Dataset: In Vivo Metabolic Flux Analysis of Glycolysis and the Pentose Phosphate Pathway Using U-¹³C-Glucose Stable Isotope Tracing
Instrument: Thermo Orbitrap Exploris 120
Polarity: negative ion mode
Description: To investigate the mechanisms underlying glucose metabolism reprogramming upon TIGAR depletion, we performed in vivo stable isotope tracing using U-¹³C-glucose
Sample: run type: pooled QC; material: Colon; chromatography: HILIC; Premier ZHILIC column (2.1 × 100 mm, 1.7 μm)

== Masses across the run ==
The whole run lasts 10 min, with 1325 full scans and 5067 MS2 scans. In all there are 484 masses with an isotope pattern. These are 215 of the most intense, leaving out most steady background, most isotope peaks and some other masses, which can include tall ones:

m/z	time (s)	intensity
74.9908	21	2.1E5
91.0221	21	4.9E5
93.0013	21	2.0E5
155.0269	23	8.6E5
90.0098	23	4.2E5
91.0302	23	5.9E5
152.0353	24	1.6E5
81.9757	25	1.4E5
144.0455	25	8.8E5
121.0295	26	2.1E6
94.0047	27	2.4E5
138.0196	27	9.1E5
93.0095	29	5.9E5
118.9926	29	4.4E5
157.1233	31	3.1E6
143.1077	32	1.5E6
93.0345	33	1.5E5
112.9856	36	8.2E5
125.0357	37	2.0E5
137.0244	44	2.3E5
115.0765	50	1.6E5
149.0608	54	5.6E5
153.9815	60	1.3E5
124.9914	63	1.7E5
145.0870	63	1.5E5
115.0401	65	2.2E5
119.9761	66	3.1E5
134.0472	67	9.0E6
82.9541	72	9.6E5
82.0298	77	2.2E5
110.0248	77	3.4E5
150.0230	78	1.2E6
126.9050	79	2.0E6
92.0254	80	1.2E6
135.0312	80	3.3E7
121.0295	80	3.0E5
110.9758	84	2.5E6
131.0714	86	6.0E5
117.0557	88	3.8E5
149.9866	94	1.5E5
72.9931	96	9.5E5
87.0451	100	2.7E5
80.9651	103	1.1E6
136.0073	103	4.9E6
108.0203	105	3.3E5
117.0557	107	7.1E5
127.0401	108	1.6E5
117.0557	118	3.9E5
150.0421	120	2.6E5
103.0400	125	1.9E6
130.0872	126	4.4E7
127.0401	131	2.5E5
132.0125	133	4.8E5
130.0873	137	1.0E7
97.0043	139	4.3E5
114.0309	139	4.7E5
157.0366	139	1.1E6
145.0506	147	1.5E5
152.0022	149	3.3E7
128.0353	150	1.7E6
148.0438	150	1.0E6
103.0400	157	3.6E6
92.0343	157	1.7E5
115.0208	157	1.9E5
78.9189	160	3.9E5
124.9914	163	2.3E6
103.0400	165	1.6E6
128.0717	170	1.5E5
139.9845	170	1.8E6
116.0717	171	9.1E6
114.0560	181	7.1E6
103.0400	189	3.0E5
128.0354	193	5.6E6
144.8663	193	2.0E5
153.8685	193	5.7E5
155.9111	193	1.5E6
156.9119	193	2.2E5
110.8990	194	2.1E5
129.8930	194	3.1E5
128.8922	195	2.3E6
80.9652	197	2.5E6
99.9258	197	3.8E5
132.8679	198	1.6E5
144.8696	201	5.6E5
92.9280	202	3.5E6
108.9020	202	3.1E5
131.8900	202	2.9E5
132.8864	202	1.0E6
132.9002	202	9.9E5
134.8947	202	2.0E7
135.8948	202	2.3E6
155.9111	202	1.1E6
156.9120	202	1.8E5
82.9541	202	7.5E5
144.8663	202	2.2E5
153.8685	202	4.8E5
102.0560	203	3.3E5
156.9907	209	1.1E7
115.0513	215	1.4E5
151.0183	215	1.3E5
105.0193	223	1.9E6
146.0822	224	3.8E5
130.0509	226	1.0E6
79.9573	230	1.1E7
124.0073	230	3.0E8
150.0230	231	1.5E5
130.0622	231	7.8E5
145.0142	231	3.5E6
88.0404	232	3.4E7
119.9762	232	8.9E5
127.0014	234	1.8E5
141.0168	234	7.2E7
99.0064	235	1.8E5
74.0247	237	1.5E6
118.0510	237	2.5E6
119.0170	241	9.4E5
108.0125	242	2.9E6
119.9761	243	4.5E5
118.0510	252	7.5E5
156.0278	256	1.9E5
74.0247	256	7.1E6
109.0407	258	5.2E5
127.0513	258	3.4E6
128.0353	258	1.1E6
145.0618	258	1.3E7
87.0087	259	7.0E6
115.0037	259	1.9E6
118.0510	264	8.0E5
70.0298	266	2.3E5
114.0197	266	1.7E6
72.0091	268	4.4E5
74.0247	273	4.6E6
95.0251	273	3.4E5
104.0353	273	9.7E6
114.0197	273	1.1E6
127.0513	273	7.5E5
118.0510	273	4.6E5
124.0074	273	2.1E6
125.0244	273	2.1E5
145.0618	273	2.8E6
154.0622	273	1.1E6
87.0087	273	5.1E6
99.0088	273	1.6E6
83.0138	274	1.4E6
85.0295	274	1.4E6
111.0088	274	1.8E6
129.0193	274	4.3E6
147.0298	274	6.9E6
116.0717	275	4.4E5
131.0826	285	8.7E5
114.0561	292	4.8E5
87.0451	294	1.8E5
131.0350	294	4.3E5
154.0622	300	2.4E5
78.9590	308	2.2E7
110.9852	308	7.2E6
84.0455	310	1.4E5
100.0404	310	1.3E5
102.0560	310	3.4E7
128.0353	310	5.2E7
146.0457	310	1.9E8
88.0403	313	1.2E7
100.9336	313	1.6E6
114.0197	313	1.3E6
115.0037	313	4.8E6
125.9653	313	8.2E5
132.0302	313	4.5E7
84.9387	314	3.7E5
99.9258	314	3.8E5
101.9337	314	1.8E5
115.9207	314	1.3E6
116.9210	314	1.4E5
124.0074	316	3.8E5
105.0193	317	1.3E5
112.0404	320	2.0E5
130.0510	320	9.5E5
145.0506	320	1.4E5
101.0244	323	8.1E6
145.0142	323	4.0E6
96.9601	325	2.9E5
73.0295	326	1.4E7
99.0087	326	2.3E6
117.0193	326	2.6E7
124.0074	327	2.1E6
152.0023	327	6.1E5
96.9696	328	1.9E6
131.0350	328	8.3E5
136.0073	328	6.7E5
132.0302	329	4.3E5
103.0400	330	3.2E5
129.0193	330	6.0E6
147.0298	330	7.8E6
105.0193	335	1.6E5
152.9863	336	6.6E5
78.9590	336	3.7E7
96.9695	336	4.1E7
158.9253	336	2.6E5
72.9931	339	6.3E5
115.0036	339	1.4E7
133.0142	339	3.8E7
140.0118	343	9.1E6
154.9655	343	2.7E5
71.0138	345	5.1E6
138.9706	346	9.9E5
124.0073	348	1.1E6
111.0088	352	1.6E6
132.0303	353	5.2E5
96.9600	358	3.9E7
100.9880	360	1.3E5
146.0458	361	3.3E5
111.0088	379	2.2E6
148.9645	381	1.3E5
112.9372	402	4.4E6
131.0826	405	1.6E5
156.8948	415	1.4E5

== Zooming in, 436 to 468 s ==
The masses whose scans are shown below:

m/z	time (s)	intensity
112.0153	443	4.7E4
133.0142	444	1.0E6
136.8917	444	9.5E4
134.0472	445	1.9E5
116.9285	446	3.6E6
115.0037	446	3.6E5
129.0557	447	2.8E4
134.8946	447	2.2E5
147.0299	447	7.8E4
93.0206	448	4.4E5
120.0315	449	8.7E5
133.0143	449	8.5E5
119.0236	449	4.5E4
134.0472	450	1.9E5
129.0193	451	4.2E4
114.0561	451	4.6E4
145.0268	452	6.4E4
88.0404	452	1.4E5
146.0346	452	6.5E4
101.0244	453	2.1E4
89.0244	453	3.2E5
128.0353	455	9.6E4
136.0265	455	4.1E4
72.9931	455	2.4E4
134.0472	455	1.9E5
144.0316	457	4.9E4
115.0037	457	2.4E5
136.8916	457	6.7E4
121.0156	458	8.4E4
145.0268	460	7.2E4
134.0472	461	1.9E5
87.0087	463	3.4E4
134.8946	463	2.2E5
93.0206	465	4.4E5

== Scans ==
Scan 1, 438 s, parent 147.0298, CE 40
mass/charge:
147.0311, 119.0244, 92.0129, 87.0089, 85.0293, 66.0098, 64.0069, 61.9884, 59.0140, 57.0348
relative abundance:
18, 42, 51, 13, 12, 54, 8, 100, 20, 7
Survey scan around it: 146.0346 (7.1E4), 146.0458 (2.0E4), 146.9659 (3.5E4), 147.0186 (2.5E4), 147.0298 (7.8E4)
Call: Composition C5H7O5-; not identified further. The spectrum may be mixed.

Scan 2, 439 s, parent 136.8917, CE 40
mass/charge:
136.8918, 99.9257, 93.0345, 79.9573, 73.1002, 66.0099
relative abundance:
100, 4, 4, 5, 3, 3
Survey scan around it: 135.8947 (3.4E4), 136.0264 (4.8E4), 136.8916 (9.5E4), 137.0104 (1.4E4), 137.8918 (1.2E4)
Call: Likely inorganic or metal-containing ion. This scan alone may not settle the call. Confidence 0.77.

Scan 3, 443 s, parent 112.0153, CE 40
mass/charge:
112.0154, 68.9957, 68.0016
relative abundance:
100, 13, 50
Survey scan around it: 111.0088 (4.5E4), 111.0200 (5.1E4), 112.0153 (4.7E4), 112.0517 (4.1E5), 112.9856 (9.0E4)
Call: C3H2N3O2-; most likely C3H3N3O2 as [M-H]-. No structure assigned. Confidence 0.83. The spectrum may be mixed.
Peaks:
- m/z 68.0016 C2N2O-•
- m/z 112.0154 C3H2N3O2- precursor

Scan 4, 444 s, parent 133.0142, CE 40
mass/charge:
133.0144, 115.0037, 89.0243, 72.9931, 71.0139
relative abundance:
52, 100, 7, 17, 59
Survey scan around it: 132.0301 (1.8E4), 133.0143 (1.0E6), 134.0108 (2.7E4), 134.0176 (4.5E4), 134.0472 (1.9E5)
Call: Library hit: Malic acid; C4H6O5; [M-H]-; O=C(O)CC(O)C(=O)O.
Peaks:
- m/z 71.0139 C3H3O2- (loss of CH2O3)
- m/z 72.9931 C2HO3- (loss of C2H4O2)
- m/z 89.0243 C3H5O3- (loss of CO2)
- m/z 115.0037 C4H3O4- (loss of H2O)
- m/z 133.0144 C4H5O5- precursor

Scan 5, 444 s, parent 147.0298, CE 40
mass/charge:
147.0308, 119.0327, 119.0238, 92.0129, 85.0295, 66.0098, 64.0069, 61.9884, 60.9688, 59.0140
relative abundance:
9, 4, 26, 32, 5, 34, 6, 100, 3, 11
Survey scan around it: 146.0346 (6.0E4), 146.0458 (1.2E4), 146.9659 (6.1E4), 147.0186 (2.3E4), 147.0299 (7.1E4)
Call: Tentative composition C5H7O5-. Another ion of the same compound would help confirm this. Some main peaks are unassigned, so the spectrum may be mixed. The spectrum may be mixed.

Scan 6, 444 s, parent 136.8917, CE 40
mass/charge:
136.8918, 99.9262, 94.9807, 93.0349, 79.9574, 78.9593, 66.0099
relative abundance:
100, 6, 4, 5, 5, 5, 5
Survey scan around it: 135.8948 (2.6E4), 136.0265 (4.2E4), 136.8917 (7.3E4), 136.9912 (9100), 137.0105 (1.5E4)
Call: Likely inorganic or metal-containing ion. This scan alone may not settle the call. Confidence 0.77.

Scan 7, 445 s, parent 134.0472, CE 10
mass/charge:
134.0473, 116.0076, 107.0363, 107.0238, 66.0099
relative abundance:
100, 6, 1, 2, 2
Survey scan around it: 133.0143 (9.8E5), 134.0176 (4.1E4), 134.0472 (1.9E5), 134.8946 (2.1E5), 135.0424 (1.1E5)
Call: Composition C5H4N5-; not identified further.

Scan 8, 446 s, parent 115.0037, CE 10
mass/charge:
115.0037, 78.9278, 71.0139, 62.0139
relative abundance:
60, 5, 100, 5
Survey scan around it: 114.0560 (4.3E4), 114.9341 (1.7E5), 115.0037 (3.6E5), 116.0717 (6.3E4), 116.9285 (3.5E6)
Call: C4H3O4-; most likely C4H4O4 as [M-H]-. No structure assigned. Confidence 0.92.
Ranked candidates for C4H4O4 [M-H]-:
- Fumaric acid, O=C(O)C=CC(=O)O 0.46
- 3-hydroxy-4-oxobut-2-enoic acid, O=CC(O)=CC(=O)O 0.05
- 2-methyl-3-oxooxirane-2-carboxylic acid, CC1(C(=O)O)OC1=O 0.04
- not listed 0.45
Peaks:
- m/z 71.0139 C3H3O2- (loss of CO2)
- m/z 115.0037 C4H3O4- precursor

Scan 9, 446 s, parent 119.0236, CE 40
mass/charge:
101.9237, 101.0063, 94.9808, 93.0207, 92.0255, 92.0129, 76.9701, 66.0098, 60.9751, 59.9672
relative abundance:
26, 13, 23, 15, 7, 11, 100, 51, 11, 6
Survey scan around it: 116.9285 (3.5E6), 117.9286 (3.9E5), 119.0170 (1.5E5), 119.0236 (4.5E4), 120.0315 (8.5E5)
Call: No formula scored well. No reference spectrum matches. The spectrum may be mixed.

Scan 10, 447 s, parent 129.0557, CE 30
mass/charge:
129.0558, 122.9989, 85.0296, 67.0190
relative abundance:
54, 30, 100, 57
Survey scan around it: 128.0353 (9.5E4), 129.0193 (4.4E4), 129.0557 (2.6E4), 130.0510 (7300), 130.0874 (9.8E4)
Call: Composition C6H9O3-; not identified further. Confidence 0.99.
Peaks:
- m/z 67.0190 C4H3O- (loss of C2H6O2)
- m/z 85.0296 C4H5O2- (loss of C2H4O)
- m/z 129.0558 C6H9O3- precursor

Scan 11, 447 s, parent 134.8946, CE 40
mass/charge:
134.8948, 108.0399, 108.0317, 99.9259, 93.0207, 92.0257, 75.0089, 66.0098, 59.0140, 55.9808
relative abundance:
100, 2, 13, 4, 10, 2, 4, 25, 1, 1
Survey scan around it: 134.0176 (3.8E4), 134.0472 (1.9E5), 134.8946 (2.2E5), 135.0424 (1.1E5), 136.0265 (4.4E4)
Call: No formula scored well. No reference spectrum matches.

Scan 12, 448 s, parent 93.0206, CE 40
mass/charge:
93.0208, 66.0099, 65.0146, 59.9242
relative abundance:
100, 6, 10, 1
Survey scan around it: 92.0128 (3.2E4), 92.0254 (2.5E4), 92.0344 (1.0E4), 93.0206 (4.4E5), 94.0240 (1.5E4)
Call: C3HN4-; most likely C3H2N4 as [M-H]-. No structure assigned.

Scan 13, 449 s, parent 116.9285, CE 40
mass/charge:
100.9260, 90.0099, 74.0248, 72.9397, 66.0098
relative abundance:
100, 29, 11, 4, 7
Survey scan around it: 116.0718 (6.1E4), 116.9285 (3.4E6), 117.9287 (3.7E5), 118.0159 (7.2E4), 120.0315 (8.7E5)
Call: Likely inorganic or metal-containing ion. This scan alone may not settle the call. Confidence 0.77.

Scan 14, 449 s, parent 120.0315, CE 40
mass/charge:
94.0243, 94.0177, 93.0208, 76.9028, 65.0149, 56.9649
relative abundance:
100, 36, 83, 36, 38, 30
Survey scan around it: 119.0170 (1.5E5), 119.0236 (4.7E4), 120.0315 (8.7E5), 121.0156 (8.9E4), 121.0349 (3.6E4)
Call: C4H2N5-; most likely C4H3N5 as [M-H]-. No structure assigned. Some main peaks are unassigned, so the spectrum may be mixed.

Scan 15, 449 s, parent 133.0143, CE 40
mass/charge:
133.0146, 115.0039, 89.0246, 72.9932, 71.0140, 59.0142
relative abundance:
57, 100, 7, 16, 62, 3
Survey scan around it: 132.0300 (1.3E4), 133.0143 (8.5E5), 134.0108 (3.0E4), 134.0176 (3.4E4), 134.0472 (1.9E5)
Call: Neutral formula C4H6O5 ([M-H]-); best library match Malic acid, SMILES O=C(O)CC(O)C(=O)O.
Peaks:
- m/z 71.0140 C3H3O2- (loss of CH2O3)
- m/z 72.9932 C2HO3- (loss of C2H4O2)
- m/z 89.0246 C3H5O3- (loss of CO2)
- m/z 115.0039 C4H3O4- (loss of H2O)
- m/z 133.0146 C4H5O5- precursor

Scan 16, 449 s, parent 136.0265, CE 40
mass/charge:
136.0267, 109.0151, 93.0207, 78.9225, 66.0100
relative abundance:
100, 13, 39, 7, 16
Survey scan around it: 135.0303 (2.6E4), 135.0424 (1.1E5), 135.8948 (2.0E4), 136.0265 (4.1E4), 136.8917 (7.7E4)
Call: Composition C4H2N5O-; not identified further. Confidence 1.00.

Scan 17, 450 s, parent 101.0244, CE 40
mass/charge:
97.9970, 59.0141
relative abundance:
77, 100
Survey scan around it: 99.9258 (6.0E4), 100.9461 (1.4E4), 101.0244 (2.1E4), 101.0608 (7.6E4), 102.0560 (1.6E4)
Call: Tentative composition C4H5O3-. Possibly formed in the source. Confidence 0.88. The spectrum may be mixed.
Peaks:
- m/z 59.0141 C2H3O2- (loss of C2H2O)

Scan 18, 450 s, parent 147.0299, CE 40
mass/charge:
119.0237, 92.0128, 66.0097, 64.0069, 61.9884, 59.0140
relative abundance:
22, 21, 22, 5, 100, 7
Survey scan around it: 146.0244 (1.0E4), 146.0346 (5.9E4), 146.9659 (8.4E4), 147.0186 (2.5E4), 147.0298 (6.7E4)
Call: Composition C5H7O5-; not identified further. Another ion of the same compound would help confirm this. Some main peaks are unassigned, so the spectrum may be mixed. The spectrum may be mixed.

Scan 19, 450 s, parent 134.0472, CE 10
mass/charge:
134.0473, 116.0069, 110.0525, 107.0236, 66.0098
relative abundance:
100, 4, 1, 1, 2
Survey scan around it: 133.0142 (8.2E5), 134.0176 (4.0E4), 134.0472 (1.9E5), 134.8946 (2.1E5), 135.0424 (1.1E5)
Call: Composition C5H4N5-; not identified further.

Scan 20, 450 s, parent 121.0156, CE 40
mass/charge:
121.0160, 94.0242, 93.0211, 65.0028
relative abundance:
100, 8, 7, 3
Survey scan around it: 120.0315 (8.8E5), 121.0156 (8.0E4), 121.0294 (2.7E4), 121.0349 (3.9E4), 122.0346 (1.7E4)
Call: Tentative composition C4HN4O-. This scan alone may not settle the call.

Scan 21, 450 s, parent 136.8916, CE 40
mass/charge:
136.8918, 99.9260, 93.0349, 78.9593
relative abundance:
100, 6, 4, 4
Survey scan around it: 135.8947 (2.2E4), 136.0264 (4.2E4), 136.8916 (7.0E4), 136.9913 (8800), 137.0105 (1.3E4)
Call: Likely inorganic or metal-containing ion. Confidence 0.80.

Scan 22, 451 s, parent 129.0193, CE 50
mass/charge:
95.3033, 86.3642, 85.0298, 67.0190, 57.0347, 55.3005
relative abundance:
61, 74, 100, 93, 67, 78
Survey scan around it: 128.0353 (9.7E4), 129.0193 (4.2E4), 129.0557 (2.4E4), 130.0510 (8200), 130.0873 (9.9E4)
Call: Composition C5H5O4-; not identified further. Confidence 1.00.
Peaks:
- m/z 57.0347 C3H5O- (loss of C2O3)
- m/z 67.0190 C4H3O- (loss of CH2O3)
- m/z 85.0298 C4H5O2- (loss of CO2)

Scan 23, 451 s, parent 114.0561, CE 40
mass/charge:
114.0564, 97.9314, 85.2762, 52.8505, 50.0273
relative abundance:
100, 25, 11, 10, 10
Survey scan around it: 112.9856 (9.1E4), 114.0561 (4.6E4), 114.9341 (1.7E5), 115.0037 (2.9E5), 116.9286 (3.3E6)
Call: Tentative composition C5H8NO2-. This scan alone may not settle the call.

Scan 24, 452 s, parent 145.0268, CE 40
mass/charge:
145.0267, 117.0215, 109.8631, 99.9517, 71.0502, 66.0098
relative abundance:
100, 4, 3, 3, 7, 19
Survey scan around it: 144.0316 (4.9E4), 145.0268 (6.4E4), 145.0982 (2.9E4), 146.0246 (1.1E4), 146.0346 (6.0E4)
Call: Composition C5HN6-; not identified further. This scan alone may not settle the call. The spectrum may be mixed.

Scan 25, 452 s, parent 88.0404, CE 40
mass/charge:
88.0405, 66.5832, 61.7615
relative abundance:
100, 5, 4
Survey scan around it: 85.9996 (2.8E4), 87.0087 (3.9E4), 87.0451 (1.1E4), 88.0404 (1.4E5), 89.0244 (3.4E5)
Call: Tentative composition C3H6NO2-. This scan alone may not settle the call.

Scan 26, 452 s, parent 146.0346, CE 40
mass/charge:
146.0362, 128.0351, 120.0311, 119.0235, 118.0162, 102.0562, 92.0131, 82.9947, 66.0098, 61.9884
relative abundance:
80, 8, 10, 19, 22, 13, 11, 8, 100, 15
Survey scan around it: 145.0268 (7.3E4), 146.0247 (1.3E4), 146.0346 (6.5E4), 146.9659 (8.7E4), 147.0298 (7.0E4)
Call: Tentative composition C7H4N3O-. Confidence 0.68.

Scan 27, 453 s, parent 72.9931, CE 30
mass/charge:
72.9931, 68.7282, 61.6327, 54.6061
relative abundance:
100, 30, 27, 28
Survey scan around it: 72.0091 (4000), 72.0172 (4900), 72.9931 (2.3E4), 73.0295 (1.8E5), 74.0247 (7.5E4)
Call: Composition C2HO3-; not identified further. Another ion of the same compound would help confirm this. The spectrum may be mixed.

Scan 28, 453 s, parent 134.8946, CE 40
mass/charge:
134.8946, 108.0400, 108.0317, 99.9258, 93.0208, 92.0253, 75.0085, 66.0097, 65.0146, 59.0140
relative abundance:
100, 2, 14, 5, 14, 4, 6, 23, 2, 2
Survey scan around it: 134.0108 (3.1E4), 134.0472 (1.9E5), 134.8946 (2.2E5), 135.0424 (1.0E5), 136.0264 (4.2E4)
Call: No formula scored well. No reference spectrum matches.

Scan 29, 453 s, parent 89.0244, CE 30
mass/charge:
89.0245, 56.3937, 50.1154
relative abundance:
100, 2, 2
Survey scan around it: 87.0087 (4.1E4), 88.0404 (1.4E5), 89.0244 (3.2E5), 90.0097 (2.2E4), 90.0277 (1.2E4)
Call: Composition C3H5O3-; not identified further. This scan alone may not settle the call.

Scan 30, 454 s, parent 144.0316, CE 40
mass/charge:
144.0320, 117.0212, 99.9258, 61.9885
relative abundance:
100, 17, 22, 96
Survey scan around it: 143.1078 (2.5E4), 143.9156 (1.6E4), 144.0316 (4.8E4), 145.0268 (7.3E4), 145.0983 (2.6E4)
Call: Tentative composition C6H2N5-. Some main peaks are unassigned, so the spectrum may be mixed.

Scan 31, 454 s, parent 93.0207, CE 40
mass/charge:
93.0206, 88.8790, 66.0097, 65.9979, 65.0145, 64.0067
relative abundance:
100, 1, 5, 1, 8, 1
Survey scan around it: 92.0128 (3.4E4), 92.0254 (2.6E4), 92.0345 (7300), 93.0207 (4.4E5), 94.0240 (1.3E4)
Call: C3HN4-; most likely C3H2N4 as [M-H]-. No structure assigned.

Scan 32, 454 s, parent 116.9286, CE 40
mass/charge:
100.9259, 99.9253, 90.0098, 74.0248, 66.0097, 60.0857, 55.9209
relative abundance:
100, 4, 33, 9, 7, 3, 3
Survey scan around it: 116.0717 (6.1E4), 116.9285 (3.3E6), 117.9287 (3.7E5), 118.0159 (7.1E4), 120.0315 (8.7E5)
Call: Likely inorganic or metal-containing ion. This scan alone may not settle the call. Confidence 0.76.

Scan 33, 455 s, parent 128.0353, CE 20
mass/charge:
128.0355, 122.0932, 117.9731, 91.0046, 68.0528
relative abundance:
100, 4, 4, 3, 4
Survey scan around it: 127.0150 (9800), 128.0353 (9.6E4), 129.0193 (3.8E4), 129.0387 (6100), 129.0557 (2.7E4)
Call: Tentative composition C5H6NO3-.

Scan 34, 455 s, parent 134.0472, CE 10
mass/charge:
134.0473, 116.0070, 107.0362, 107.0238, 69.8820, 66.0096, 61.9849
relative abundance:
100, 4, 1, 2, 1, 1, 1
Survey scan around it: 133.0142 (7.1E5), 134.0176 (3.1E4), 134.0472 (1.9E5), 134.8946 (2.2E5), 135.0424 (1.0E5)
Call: Composition C5H4N5-; not identified further.

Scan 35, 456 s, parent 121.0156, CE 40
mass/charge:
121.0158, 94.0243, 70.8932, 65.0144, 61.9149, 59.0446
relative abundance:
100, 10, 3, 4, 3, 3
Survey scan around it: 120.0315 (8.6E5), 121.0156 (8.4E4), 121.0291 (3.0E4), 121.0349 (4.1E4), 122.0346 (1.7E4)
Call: Tentative composition C4HN4O-. This scan alone may not settle the call.

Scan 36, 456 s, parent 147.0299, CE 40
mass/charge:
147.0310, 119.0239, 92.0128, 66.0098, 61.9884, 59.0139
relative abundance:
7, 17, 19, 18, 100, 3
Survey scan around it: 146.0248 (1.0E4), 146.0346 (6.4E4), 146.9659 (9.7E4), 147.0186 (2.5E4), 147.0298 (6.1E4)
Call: Composition C5H7O5-; not identified further. This scan alone may not settle the call. Some main peaks are unassigned, so the spectrum may be mixed. The spectrum may be mixed.

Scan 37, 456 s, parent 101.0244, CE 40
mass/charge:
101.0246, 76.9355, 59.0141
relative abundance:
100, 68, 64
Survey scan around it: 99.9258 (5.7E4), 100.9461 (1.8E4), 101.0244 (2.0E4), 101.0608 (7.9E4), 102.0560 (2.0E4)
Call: Tentative composition C4H5O3-. Possibly formed in the source. The spectrum may be mixed.

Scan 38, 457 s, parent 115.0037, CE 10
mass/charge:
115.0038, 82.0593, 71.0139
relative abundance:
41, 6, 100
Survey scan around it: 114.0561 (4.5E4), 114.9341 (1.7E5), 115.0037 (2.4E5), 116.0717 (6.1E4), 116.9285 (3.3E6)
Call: C4H3O4-; most likely C4H4O4 as [M-H]-. No structure assigned. This scan alone may not settle the call. Confidence 0.90.
Ranked candidates for C4H4O4 [M-H]-:
- Fumaric acid, O=C(O)C=CC(=O)O 0.43
- 3-hydroxy-4-oxobut-2-enoic acid, O=CC(O)=CC(=O)O 0.05
- 2-methyl-3-oxooxirane-2-carboxylic acid, CC1(C(=O)O)OC1=O 0.04
- not listed 0.48
Peaks:
- m/z 71.0139 C3H3O2- (loss of CO2)
- m/z 115.0038 C4H3O4- precursor

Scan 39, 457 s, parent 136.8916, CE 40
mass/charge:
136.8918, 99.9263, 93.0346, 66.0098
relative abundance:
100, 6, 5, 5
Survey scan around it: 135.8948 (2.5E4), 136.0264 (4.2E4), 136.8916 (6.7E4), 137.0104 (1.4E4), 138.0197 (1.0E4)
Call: Likely inorganic or metal-containing ion. This scan alone may not settle the call. Confidence 0.78.

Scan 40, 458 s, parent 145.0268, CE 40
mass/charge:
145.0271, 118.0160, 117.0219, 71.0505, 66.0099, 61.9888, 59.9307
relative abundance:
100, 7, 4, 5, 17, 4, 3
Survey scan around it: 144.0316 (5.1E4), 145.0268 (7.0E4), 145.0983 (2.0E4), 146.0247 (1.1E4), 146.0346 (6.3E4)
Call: Tentative composition C5HN6-. This scan alone may not settle the call.

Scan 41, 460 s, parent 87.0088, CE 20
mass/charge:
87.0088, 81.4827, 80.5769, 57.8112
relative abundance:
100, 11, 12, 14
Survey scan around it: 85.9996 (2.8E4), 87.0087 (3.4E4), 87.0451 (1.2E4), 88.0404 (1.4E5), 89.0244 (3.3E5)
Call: Tentative composition C3H3O3-. Another ion of the same compound would help confirm this.

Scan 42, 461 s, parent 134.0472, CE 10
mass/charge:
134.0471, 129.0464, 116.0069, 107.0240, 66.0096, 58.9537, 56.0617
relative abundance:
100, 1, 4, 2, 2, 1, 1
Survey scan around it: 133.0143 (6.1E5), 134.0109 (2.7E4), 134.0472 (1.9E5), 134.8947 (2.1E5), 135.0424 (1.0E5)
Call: Composition C5H4N5-; not identified further. This scan alone may not settle the call.

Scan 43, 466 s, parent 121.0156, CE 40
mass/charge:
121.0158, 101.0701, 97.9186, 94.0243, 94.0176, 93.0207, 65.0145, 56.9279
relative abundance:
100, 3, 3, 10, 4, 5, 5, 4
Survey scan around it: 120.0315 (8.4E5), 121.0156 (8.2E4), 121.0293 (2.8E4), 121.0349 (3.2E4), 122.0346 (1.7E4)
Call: Tentative composition C4HN4O-.

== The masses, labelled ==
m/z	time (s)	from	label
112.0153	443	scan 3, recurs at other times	probably C3H3N3O2 [M-H]- (the spectrum may be mixed) (perhaps background, or a peak's tail)
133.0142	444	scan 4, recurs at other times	putatively Malic acid, C4H6O5 [M-H]- (perhaps background, or a peak's tail)
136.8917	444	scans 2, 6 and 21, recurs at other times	probably an inorganic or metal-containing ion (perhaps background, or a peak's tail)
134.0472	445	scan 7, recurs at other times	probably C5H4N5- (perhaps background, or a peak's tail)
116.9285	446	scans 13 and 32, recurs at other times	probably an inorganic or metal-containing ion (perhaps background, or a peak's tail)
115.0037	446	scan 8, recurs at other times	probably C4H4O4 [M-H]- (perhaps background, or a peak's tail)
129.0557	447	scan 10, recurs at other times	C6H9O3- (perhaps background, or a peak's tail)
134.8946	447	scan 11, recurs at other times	unlabelled (perhaps background, or a peak's tail)
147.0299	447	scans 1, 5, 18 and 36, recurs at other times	probably C5H7O5- (the spectrum may be mixed) (perhaps background, or a peak's tail)
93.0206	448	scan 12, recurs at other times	probably C3H2N4 [M-H]- (perhaps background, or a peak's tail)
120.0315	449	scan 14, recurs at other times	probably C4H3N5 [M-H]- (the spectrum may be mixed) (perhaps background, or a peak's tail)
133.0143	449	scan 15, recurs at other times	putatively Malic acid, C4H6O5 [M-H]- (perhaps background, or a peak's tail)
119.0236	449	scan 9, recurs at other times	unlabelled (perhaps background, or a peak's tail)
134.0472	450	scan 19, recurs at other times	probably C5H4N5- (perhaps background, or a peak's tail)
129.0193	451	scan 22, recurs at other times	C5H5O4- (perhaps background, or a peak's tail)
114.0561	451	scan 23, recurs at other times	tentatively C5H8NO2- (perhaps background, or a peak's tail)
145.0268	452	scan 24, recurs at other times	probably C5HN6- (the spectrum may be mixed) (perhaps background, or a peak's tail)
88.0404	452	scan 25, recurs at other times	tentatively C3H6NO2- (perhaps background, or a peak's tail)
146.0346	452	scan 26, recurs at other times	tentatively C7H4N3O- (perhaps background, or a peak's tail)
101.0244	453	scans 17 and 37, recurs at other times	tentatively C4H5O3- (the spectrum may be mixed) (perhaps background, or a peak's tail)
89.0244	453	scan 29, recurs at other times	probably C3H5O3- (perhaps background, or a peak's tail)
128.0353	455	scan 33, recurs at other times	tentatively C5H6NO3- (perhaps background, or a peak's tail)
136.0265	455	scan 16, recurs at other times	C4H2N5O- (perhaps background, or a peak's tail)
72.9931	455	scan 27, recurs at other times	probably C2HO3- (the spectrum may be mixed) (perhaps background, or a peak's tail)
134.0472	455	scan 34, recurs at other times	probably C5H4N5- (perhaps background, or a peak's tail)
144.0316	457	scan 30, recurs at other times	tentatively C6H2N5- (the spectrum may be mixed) (perhaps background, or a peak's tail)
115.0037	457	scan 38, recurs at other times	probably C4H4O4 [M-H]- (perhaps background, or a peak's tail)
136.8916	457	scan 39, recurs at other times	probably an inorganic or metal-containing ion (perhaps background, or a peak's tail)
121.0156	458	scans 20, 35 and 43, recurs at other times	tentatively C4HN4O- (perhaps background, or a peak's tail)
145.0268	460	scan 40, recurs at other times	tentatively C5HN6- (perhaps background, or a peak's tail)
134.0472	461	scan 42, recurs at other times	probably C5H4N5- (perhaps background, or a peak's tail)
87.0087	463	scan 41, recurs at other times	tentatively C3H3O3- (perhaps background, or a peak's tail)
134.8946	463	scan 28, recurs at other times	unlabelled (perhaps background, or a peak's tail)
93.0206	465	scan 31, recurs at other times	probably C3H2N4 [M-H]- (perhaps background, or a peak's tail)